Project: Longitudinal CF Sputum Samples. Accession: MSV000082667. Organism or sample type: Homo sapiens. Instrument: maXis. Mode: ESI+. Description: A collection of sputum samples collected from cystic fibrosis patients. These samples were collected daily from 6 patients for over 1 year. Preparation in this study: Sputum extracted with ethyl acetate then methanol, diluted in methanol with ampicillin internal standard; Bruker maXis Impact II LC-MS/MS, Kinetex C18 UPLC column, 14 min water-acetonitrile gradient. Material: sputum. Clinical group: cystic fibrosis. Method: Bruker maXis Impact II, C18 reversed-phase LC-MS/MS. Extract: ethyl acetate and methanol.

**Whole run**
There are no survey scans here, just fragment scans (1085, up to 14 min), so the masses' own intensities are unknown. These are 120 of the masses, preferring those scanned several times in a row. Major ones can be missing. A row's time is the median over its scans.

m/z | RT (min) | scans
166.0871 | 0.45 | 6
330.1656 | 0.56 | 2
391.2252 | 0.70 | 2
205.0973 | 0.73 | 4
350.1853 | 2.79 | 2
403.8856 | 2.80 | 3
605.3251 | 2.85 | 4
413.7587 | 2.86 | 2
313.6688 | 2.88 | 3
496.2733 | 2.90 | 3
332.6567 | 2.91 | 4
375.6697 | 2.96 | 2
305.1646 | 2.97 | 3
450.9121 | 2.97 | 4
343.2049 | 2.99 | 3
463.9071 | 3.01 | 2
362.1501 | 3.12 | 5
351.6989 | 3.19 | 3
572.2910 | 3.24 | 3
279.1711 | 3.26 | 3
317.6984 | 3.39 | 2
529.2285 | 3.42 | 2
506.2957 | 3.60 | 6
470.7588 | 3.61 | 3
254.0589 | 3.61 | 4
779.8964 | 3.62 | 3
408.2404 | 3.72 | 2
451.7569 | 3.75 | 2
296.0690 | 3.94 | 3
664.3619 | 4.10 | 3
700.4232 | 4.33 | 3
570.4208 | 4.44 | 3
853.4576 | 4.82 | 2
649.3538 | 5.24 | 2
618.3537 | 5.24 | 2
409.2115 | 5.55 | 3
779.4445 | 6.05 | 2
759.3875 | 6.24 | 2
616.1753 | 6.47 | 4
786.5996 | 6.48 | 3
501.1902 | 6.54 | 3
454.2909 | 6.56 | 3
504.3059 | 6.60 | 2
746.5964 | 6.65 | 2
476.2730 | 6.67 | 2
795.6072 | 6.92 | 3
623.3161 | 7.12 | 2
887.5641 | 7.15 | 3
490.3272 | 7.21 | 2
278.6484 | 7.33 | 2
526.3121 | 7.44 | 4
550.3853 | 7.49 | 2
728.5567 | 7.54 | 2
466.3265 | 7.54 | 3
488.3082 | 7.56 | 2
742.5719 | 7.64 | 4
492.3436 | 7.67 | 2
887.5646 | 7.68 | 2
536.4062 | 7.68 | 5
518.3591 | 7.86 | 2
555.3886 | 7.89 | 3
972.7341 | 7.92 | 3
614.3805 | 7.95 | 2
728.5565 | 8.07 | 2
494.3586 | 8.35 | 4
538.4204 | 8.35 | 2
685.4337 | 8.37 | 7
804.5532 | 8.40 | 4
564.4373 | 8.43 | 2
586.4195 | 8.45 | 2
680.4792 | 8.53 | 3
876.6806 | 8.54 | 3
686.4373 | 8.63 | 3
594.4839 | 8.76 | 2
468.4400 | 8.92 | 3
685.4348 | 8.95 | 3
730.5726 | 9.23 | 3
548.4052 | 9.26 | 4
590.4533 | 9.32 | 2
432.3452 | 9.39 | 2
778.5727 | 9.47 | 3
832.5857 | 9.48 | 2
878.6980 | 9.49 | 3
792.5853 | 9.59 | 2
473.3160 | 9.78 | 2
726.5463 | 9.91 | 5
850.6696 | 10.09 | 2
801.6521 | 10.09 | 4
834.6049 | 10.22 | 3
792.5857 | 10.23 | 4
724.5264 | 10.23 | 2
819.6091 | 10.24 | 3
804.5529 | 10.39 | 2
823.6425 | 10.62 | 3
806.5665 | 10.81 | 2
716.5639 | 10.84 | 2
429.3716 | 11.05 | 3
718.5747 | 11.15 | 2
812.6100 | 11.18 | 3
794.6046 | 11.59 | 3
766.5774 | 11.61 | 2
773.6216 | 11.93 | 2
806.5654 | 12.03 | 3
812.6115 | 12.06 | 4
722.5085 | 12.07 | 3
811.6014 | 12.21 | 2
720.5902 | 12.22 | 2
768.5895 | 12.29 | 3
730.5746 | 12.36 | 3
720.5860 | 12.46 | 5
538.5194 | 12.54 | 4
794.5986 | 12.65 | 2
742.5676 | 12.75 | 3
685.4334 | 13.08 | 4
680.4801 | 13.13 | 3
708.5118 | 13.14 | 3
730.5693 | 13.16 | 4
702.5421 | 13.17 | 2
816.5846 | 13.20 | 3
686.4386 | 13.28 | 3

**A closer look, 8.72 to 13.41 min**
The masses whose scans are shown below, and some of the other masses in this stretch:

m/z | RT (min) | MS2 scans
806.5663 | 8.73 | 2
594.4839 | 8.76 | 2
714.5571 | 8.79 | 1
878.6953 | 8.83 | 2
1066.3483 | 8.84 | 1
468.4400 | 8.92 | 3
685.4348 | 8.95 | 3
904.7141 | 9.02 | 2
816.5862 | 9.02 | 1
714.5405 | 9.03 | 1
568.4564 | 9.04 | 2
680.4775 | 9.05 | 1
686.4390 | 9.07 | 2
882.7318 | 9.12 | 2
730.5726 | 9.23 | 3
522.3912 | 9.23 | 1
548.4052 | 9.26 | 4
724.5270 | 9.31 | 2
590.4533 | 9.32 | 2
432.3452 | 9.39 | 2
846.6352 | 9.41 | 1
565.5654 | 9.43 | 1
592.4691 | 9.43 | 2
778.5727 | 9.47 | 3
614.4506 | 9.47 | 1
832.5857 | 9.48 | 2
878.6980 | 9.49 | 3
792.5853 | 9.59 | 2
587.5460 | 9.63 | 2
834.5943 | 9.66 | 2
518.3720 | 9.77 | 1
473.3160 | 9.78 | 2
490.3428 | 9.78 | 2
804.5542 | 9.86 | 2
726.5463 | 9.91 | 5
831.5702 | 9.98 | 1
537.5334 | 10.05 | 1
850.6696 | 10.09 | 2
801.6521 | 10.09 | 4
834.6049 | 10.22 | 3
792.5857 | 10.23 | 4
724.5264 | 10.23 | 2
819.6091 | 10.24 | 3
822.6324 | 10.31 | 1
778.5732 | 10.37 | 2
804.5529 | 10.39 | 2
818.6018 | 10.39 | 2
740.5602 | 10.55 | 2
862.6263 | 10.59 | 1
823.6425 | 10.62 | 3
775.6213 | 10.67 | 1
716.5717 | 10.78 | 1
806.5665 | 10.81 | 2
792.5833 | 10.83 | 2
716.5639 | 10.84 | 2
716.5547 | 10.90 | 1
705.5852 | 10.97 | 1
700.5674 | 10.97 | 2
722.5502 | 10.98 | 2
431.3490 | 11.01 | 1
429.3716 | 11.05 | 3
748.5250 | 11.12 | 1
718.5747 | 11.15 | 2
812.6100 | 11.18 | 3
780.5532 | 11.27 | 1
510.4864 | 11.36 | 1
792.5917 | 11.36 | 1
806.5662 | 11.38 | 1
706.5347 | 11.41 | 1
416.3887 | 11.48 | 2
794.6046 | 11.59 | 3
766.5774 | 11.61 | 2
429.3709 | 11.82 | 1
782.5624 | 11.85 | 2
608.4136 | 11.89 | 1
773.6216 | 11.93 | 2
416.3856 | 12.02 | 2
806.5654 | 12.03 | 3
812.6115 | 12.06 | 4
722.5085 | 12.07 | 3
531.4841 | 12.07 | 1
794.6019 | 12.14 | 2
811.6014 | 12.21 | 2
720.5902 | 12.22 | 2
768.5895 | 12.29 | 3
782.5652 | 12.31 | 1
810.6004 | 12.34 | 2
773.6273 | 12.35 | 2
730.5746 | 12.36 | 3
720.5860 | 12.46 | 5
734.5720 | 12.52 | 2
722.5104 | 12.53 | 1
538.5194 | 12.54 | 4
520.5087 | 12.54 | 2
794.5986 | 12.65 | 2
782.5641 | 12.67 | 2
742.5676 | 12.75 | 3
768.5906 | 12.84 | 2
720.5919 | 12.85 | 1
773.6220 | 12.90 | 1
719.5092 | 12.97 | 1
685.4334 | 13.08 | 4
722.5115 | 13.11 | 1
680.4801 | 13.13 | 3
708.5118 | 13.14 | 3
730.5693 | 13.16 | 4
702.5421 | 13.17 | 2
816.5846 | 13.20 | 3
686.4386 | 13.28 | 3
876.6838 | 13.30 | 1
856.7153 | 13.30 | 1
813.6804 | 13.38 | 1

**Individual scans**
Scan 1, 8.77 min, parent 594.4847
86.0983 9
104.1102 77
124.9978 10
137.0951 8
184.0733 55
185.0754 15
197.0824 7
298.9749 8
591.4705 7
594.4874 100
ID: Composition C32H69NO6P+; not identified further. This scan alone may not settle the call.

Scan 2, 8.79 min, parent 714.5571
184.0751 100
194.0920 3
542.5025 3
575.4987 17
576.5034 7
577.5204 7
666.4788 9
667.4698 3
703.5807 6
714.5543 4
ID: Ion formula probably C39H77N3O6P+.
Annotated peaks:
  184.0751 = C12H10NO+
  714.5543 = precursor

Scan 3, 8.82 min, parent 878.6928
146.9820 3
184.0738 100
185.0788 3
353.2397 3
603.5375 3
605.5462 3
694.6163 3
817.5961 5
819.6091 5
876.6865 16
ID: Ion C52H97NO7P+, likely [M+H]+ of C52H96NO7P; structure open.
Annotated peaks:
  184.0738 = C5H15NO4P+

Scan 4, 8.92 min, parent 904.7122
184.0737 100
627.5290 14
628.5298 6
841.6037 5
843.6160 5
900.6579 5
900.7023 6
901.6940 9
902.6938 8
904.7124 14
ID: A weak lead: PC O-46:6, C54H98NO7P, [M+H]+. This scan alone may not settle the call.
Annotated peaks:
  184.0737 = C5H15NO4P+
  904.7124 = precursor

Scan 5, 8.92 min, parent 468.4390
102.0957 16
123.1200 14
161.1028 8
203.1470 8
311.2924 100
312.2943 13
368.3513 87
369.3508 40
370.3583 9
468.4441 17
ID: Composition C29H58NO3+; not identified further. This scan alone may not settle the call.

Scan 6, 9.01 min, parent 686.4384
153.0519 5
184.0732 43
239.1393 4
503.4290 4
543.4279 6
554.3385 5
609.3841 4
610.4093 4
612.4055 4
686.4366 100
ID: Probably PS 30:2, C36H66NO10P, as [M+H-H2O]+. This scan alone may not settle the call.
Annotated peaks:
  184.0732 = C5H15NO4P+
  503.4290 = C29H59O6+
  554.3385 = C33H49NO4P+
  610.4093 = C30H61NO9P+ (C6H4 lost)
  612.4055 = C33H59NO7P+ (C3H6O2 lost)
  686.4366 = precursor

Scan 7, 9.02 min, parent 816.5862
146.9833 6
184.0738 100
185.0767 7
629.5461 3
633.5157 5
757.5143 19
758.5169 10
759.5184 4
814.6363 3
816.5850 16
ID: Ion formula probably C46H84NNaO7P+. Class: Glycerophospholipids.
Annotated peaks:
  757.5143 = C43H75NaO7P+ (C3H9N lost)
  816.5850 = precursor

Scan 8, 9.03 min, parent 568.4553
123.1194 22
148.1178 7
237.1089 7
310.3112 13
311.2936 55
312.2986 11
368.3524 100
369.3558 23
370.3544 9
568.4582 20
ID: Ion C33H62NO6+, likely [M+H]+ of C33H61NO6; structure open. This scan alone may not settle the call.
Possible structures for C33H61NO6 [M+H]+ (probability):
  0.18 CCCCCCCCCCCCCCCCCC(=O)OCCN1C(C)(C)CC(OC(=O)CCC(=O)O)CC1(C)C (in silico)
  0.82 none of these
Annotated peaks:
  310.3112 = C20H40NO+
  311.2936 = C20H39O2+
  368.3524 = C23H46NO2+
  568.4582 = precursor

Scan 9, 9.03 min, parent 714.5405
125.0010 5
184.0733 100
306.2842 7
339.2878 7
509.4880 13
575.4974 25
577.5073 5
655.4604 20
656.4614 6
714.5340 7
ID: A weak lead: PC O-32:3, C40H76NO7P, [M+H]+. This scan alone may not settle the call.
Annotated peaks:
  125.0010 = C2H6O4P+
  184.0733 = C5H15NO4P+

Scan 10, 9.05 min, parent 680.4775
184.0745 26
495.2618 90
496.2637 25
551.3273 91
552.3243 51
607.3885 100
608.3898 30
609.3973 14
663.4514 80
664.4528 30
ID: Ion formula probably C42H67NO4P+.
Annotated peaks:
  184.0745 = C5H15NO4P+
  551.3273 = C34H48O4P+
  552.3243 = C33H47NO4P+
  609.3973 = C37H56NO4P+•
  663.4514 = C42H64O4P+ (NH3 lost)

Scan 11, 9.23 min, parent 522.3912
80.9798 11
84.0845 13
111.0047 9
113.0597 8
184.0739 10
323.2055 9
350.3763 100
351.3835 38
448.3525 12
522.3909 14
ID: Ion formula probably C27H57NO6P+.

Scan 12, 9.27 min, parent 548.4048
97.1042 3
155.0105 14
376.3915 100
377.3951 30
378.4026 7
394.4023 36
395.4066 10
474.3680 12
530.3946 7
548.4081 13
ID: Ion formula probably C29H59NO6P+. This scan alone may not settle the call.

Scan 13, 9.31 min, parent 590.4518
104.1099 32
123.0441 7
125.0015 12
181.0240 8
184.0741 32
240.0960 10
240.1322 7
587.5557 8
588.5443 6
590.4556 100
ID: Ion formula probably C32H65NO6P+. This scan alone may not settle the call.

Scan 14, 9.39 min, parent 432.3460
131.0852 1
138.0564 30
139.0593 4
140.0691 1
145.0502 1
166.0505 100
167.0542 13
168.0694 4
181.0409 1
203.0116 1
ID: Ion formula probably C27H46NO3+.
Annotated peaks:
  166.0505 = C8H8NO3+

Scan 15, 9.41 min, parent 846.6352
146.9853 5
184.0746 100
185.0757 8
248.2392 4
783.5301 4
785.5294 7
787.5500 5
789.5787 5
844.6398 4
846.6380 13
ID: Ion C50H89NO7P+, likely [M+H]+ of C50H88NO7P; structure open.
Annotated peaks:
  146.9853 = C4H4O4P+
  184.0746 = C5H15NO4P+
  248.2392 = C17H30N+
  789.5787 = C47H82O7P+ (C3H7N lost)
  846.6380 = precursor

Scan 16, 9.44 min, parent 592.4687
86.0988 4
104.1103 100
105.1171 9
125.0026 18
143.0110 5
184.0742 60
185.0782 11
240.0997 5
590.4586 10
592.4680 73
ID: Composition C32H67NO6P+; not identified further. This scan alone may not settle the call.

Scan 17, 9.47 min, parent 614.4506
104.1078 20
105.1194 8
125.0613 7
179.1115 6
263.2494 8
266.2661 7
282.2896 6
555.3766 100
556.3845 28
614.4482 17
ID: A weak lead: LPC O-24:1, C32H66NO6P, [M+Na]+. This scan alone may not settle the call.
Annotated peaks:
  104.1078 = C5H14NO+
  555.3766 = C29H57NaO6P+ (C3H9N lost)
  614.4482 = precursor

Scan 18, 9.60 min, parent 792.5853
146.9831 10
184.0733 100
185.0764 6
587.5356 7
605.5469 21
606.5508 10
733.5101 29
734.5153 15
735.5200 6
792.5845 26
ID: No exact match. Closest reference: PC 36:1 ([M+Na]+ 810.5983), shifted by -18.0106 (-H2O). Ion formula C44H84NNaO7P+. Treat the relationship as a lead only.
Annotated peaks:
  734.5153 = C40H74NNaO7P+ (C4H10 lost)
  792.5845 = precursor

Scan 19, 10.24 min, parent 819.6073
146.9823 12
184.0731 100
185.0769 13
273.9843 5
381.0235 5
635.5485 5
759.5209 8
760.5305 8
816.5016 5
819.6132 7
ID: Probably PC O-40:7, C48H84NO7P, as [M+H]+. The selected precursor is its M+1 isotope peak.

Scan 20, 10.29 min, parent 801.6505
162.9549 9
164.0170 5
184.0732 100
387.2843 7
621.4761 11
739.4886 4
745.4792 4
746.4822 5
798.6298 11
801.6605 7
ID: A weak lead: PC O-38:2, C46H90NO7P, [M+H]+. The selected precursor is its M+1 isotope peak.

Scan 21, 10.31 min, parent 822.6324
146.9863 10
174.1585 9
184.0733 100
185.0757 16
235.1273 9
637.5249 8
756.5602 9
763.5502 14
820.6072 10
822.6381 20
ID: [M+H]+ of PC O-40:5, C48H88NO7P.
Annotated peaks:
  184.0733 = C5H15NO4P+
  822.6381 = precursor

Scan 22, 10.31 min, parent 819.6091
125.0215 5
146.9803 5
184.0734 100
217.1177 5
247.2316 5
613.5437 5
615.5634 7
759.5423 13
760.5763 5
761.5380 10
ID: A weak lead: PC O-40:7, C48H84NO7P, [M+H]+. The selected precursor is its M+1 isotope peak.

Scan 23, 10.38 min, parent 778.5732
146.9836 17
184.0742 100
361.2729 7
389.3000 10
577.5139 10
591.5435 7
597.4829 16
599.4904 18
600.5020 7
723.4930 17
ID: Ion C45H81NO7P+, likely [M+H]+ of C45H80NO7P; structure open. Class: Glycerophospholipids.
Annotated peaks:
  146.9836 = C4H4O4P+
  184.0742 = C5H15NO4P+
  361.2729 = C23H37O3+
  600.5020 = C38H66NO4+

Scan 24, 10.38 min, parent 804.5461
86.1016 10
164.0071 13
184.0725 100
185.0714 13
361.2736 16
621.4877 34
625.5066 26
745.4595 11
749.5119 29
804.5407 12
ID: phosphatidylcholine; PC 38:7; C46H78NO8P; [M+H]+.
Annotated peaks:
  361.2736 = C23H37O3+
  749.5119 = C43H74O8P+ (C3H5N lost)

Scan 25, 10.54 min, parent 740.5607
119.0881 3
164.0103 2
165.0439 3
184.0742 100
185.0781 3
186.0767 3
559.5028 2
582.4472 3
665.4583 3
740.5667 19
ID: Probably PC O-34:4, C42H78NO7P, as [M+H]+.
Annotated peaks:
  184.0742 = C5H15NO4P+
  740.5667 = precursor

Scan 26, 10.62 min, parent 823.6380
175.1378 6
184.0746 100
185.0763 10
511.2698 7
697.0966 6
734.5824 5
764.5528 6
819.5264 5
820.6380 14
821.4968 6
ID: Probably PC O-40:5, C48H88NO7P, as [M+H]+. The selected precursor is its M+1 isotope peak.

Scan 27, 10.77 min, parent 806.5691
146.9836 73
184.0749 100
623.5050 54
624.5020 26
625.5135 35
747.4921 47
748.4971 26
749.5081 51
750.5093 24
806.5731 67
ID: Ion formula probably C46H81NO8P+. This scan alone may not settle the call.
Annotated peaks:
  146.9836 = C4H4O4P+
  624.5020 = C40H66NO4+
  806.5731 = precursor

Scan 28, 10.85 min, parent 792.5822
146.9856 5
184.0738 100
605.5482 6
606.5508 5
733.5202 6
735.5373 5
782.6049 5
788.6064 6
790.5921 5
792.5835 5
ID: A weak lead: PC O-38:6, C46H82NO7P, [M+H]+. This scan alone may not settle the call.
Annotated peaks:
  184.0738 = C5H15NO4P+
  733.5202 = C43H74O7P+ (C3H9N lost)
  792.5835 = precursor

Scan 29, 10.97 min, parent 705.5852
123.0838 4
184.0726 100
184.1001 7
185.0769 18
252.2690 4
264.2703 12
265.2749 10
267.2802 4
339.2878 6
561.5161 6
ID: SM 34:0;O2, C39H81N2O6P, [M+H]+; sphingomyelin by its class-specific fragments.
Annotated peaks:
  252.2690 = C17H34N+
  264.2703 = C18H34N+

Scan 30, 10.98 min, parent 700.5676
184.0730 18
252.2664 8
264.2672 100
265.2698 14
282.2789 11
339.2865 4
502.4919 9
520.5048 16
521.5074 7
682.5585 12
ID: Fragments are those of a hexosylceramide. Mass fits HexCer 18:1;O2/16:0, C40H77NO8, as [M+H]+. Double-bond positions are not determined.
Annotated peaks:
  282.2789 = C18H36NO+

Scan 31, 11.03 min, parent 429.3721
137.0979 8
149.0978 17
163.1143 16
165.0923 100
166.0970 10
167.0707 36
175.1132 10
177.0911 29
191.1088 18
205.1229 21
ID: Composition C29H49O2+; not identified further. This scan alone may not settle the call.
Annotated peaks:
  165.0923 = C10H13O2+
  177.0911 = C11H13O2+
  205.1229 = C13H17O2+

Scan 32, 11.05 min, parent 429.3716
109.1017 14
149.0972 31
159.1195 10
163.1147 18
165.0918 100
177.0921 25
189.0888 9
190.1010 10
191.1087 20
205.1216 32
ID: Composition C29H49O2+; not identified further. This scan alone may not settle the call.
Annotated peaks:
  109.1017 = C8H13+
  149.0972 = C10H13O+
  165.0918 = C10H13O2+
  177.0921 = C11H13O2+
  205.1216 = C13H17O2+

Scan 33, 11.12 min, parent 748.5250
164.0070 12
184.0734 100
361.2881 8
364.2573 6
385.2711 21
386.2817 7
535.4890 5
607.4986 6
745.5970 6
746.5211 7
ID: Ion formula probably C43H75NO7P+. Class: Glycerophospholipids.
Annotated peaks:
  184.0734 = C5H15NO4P+
  385.2711 = C18H42O6P+
  386.2817 = C21H41NO3P+

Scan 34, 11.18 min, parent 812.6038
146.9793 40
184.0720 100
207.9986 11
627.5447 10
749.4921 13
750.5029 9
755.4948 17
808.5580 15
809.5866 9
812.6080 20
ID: Ion formula probably C46H85NO8P+. The selected precursor is its M+2 isotope peak.

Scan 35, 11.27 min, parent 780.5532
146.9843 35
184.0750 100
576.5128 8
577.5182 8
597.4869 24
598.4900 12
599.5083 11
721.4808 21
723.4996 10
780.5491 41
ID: Ion formula probably C42H80NNaO8P+. Class: Glycerophospholipids.
Annotated peaks:
  146.9843 = C4H4O4P+
  721.4808 = C39H71NaO8P+ (C3H9N lost)
  780.5491 = precursor

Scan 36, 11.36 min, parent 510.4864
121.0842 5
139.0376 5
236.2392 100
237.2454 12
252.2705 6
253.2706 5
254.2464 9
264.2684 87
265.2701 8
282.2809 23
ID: Cer 32:1;O2, C32H63NO3, [M+H]+; ceramide by its class-specific fragments. Only the total of carbons and double bonds is known.
Annotated peaks:
  252.2705 = C17H34N+
  264.2684 = C18H34N+
  282.2809 = C18H36NO+

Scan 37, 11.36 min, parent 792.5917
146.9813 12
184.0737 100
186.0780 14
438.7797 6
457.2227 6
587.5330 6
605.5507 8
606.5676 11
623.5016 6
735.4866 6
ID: A weak lead: PC O-38:6, C46H82NO7P, [M+H]+. This scan alone may not settle the call.
Annotated peaks:
  184.0737 = C5H15NO4P+
  605.5507 = C39H73O4+

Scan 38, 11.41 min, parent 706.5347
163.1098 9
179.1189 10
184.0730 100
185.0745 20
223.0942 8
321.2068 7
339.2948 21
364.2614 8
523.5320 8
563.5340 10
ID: Fragments are those of a phosphatidylcholine. Mass fits PC 30:0, C38H76NO8P, as [M+H]+.
Annotated peaks:
  184.0730 = C5H15NO4P+
  321.2068 = C19H29O4+
  364.2614 = C18H39NO4P+

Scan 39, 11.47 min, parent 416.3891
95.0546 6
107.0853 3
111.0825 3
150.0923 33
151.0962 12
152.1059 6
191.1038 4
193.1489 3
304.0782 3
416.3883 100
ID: Ion formula probably C28H50NO+. This scan alone may not settle the call.
Possible structures for C28H49NO [M+H]+ (probability):
  0.18 CC(C)CCCC(C)C1CCC2C3C(C)CC4N(C)C(=O)CCC4(C)C3CCC12C
  0.03 CCC1CC2NC(=O)CCC2(C)C2CCC3(C)C(C(C)CCCC(C)C)CCC3C12
  0.03 Cc1cc2c(c(C)c1O)CCC(C)(CCCC(C)CCCC(C)CCCC(C)C)N2
  0.76 none of these
Annotated peaks:
  107.0853 = C8H11+
  150.0923 = C9H12NO+
  416.3883 = precursor

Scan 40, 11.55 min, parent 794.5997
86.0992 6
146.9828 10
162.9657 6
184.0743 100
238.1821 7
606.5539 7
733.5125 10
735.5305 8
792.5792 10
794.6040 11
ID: A weak lead: PC O-38:5, C46H84NO7P, [M+H]+.
Annotated peaks:
  184.0743 = C5H15NO4P+
  735.5305 = C43H76O7P+ (C3H9N lost)
  794.6040 = precursor

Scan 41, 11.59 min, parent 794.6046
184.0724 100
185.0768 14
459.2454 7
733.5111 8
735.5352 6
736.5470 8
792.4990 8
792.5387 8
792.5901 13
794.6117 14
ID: Composition C46H85NO7P+; not identified further. Class: Glycerophospholipids.
Annotated peaks:
  735.5352 = C43H76O7P+ (C3H9N lost)
  794.6117 = precursor

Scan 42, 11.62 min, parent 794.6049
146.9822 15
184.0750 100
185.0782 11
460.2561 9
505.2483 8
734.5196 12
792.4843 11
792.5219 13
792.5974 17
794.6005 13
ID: Ion formula probably C46H85NO7P+.

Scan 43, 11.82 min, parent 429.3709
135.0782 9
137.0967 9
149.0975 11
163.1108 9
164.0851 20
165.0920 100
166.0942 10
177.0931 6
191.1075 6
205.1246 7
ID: Composition C29H49O2+; not identified further.
Annotated peaks:
  137.0967 = C9H13O+
  165.0920 = C10H13O2+
  191.1075 = C12H15O2+

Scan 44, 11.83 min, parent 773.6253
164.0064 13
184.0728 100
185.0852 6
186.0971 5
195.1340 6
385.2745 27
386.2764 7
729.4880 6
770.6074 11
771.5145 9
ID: Ion formula probably C44H87NO7P+. The selected precursor is its M+1 isotope peak.

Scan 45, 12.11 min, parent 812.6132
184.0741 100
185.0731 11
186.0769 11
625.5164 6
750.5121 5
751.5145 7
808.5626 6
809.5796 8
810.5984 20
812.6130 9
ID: [M+H]+ of PC 38:3, C46H86NO8P (rule-based lipid annotation).
Annotated peaks:
  184.0741 = C5H15NO4P+
  625.5164 = C34H74O7P+
  812.6130 = precursor

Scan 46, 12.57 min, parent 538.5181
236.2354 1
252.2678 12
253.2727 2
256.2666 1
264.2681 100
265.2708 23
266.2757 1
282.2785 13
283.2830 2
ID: Fragments are those of a ceramide. Mass fits Cer 18:1;O2/16:0, C34H67NO3, as [M+H]+.
Annotated peaks:
  252.2678 = C17H34N+
  264.2681 = C18H34N+
  282.2785 = C18H36NO+

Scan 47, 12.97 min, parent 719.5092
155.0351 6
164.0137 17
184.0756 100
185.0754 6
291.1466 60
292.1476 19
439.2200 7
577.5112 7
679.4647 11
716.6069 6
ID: Ion formula probably C41H72N2O6P+.
Annotated peaks:
  184.0756 = C12H10NO+
  291.1466 = C12H24N2O4P+

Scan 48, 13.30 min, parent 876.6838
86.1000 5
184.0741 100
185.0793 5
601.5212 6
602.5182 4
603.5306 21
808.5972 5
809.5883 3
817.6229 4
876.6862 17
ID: [M+H]+ of PC O-44:6, C52H94NO7P (rule-based lipid annotation). Sum composition; the individual chains are not resolved.
Annotated peaks:
  184.0741 = C5H15NO4P+
  601.5212 = C39H69O4+
  602.5182 = C38H68NO4+
  876.6862 = precursor

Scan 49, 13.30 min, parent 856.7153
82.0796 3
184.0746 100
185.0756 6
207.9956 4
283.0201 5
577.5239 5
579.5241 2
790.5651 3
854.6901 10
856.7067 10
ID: [M+H]+ of PC O-42:2, C50H98NO7P (rule-based lipid annotation).
Annotated peaks:
  184.0746 = C5H15NO4P+

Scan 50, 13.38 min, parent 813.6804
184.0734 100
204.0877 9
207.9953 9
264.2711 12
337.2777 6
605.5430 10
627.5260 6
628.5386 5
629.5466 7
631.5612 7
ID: sphingomyelin; SM 42:2;O2; C47H93N2O6P; [M+H]+. Only the total of carbons and double bonds is known.
Annotated peaks:
  184.0734 = C5H15NO4P+
  627.5260 = C36H72N2O4P+

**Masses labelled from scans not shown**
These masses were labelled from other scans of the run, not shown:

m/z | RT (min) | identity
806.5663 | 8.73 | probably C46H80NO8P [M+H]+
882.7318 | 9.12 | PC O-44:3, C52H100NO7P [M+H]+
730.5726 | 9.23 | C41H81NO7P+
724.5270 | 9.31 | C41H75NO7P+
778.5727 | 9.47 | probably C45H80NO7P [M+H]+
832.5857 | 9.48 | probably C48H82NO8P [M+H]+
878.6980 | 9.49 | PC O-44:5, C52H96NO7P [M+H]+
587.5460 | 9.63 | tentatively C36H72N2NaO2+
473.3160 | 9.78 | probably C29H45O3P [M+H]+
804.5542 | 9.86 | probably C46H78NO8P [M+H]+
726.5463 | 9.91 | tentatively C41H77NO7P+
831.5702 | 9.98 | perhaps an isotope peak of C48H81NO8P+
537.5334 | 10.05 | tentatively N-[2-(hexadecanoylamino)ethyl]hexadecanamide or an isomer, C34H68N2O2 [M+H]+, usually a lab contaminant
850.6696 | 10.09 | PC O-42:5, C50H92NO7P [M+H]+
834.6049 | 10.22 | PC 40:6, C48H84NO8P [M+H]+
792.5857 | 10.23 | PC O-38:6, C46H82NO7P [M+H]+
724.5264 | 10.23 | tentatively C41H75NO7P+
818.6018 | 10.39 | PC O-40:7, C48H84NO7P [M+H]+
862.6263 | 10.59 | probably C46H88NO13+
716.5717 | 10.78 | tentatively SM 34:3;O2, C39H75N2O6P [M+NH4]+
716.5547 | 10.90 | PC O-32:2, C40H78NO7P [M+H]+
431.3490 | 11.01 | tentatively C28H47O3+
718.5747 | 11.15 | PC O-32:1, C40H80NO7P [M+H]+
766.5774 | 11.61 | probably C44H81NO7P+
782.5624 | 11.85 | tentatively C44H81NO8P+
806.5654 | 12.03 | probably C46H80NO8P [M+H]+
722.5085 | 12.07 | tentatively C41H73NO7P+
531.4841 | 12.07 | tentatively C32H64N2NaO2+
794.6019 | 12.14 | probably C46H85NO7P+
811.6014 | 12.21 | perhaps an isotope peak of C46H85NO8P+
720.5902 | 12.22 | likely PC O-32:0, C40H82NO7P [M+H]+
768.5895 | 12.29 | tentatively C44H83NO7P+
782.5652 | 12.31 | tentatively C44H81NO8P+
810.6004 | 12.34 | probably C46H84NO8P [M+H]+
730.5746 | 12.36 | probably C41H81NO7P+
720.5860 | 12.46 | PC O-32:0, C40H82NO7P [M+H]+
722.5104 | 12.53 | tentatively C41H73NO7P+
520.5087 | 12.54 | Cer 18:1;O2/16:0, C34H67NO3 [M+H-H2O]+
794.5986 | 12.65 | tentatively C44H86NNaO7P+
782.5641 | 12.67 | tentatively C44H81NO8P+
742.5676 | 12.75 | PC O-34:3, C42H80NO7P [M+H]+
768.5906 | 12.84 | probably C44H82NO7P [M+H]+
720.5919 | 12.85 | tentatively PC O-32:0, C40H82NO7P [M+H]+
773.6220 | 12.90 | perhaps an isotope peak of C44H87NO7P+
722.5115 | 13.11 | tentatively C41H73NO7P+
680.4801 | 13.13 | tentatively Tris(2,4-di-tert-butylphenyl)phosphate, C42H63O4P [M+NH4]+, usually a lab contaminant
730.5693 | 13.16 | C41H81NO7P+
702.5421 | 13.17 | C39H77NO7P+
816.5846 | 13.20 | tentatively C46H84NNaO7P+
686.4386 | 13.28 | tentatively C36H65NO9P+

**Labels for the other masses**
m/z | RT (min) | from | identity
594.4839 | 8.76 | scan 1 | probably C32H69NO6P+
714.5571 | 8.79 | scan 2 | tentatively C39H77N3O6P+
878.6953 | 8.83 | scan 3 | probably C52H96NO7P [M+H]+
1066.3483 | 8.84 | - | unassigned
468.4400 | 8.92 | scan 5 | probably C29H58NO3+
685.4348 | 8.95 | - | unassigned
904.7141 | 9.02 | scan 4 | tentatively PC O-46:6, C54H98NO7P [M+H]+
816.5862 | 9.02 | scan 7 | tentatively C46H84NNaO7P+
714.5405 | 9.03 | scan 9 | tentatively PC O-32:3, C40H76NO7P [M+H]+
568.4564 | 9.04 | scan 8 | probably C33H61NO6 [M+H]+
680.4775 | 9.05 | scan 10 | tentatively C42H67NO4P+
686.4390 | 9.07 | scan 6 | likely PS 30:2, C36H66NO10P [M+H-H2O]+
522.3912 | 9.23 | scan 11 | tentatively C27H57NO6P+
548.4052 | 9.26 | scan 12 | tentatively C29H59NO6P+
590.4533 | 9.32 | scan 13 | tentatively C32H65NO6P+
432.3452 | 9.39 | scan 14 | tentatively C27H46NO3+
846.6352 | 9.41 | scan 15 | probably C50H88NO7P [M+H]+
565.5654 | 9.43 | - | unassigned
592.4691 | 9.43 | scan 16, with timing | probably [M+H]+ of the molecule that gives 614.4506 (tentatively LPC O-24:1)
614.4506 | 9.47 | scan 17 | tentatively LPC O-24:1, C32H66NO6P [M+Na]+
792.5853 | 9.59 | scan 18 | C44H84NNaO7P+
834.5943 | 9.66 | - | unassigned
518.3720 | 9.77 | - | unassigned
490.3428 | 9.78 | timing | probably [M+NH4]+ of the molecule that gives 473.3160 (C29H45O3P)
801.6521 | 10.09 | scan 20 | perhaps an isotope peak of C46H91NO7P+
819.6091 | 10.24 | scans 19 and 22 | perhaps an isotope peak of C48H85NO7P+
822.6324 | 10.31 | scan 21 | PC O-40:5, C48H88NO7P [M+H]+
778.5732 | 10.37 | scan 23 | probably C45H80NO7P [M+H]+
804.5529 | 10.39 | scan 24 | PC 38:7, C46H78NO8P [M+H]+
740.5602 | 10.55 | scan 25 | likely PC O-34:4, C42H78NO7P [M+H]+
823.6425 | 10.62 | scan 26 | perhaps an isotope peak of C48H89NO7P+
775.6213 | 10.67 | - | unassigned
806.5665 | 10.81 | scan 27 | tentatively C46H81NO8P+
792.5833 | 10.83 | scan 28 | tentatively PC O-38:6, C46H82NO7P [M+H]+
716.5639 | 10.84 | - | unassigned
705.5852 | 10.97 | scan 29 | SM 34:0;O2, C39H81N2O6P [M+H]+
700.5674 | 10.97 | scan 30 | HexCer 18:1;O2/16:0, C40H77NO8 [M+H]+
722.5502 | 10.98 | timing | probably [M+Na]+ of the molecule that gives 700.5674 (HexCer 18:1;O2/16:0)
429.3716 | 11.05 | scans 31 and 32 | probably C29H49O2+
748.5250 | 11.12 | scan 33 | tentatively C43H75NO7P+
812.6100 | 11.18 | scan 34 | perhaps an isotope peak of C46H85NO8P+
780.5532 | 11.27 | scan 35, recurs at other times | tentatively C42H80NNaO8P+ (perhaps background, or a peak's tail)
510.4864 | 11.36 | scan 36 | Cer 32:1;O2, C32H63NO3 [M+H]+
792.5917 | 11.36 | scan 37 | tentatively PC O-38:6, C46H82NO7P [M+H]+
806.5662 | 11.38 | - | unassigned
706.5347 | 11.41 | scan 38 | PC 30:0, C38H76NO8P [M+H]+
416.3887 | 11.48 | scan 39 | tentatively C28H50NO+
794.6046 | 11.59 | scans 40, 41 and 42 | tentatively PC O-38:5, C46H84NO7P [M+H]+
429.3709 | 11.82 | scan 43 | C29H49O2+
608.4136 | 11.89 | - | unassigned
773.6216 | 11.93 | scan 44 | perhaps an isotope peak of C44H87NO7P+
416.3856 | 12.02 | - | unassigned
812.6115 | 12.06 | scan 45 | PC 38:3, C46H86NO8P [M+H]+
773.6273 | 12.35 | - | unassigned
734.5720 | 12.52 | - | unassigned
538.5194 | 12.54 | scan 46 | Cer 18:1;O2/16:0, C34H67NO3 [M+H]+
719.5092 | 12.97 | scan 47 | tentatively C41H72N2O6P+
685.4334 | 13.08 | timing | probably [M+Na]+ of the molecule that gives 680.4801 (tentatively Tris(2,4-di-tert-butylphenyl)phosphate), usually a lab contaminant
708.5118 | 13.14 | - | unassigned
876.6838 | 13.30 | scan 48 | PC O-44:6, C52H94NO7P [M+H]+
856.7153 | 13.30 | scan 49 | PC O-42:2, C50H98NO7P [M+H]+
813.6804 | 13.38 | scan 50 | SM 42:2;O2, C47H93N2O6P [M+H]+

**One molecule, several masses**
- At 9.47 min, 2 masses probably come from one molecule, tentatively LPC O-24:1 (C32H66NO6P): 614.4506 [M+Na]+ and 592.4691 [M+H]+.
- At 9.78 min, 2 masses probably come from one molecule, C29H45O3P: 473.3160 [M+H]+ and 490.3428 [M+NH4]+.
- At 10.97 min, 2 masses probably come from one molecule, HexCer 18:1;O2/16:0 (C40H77NO8): 700.5674 [M+H]+ and 722.5502 [M+Na]+.
- At 13.13 min, 2 masses probably come from one molecule, tentatively Tris(2,4-di-tert-butylphenyl)phosphate (C42H63O4P), usually a lab contaminant: 680.4801 [M+NH4]+ and 685.4334 [M+Na]+.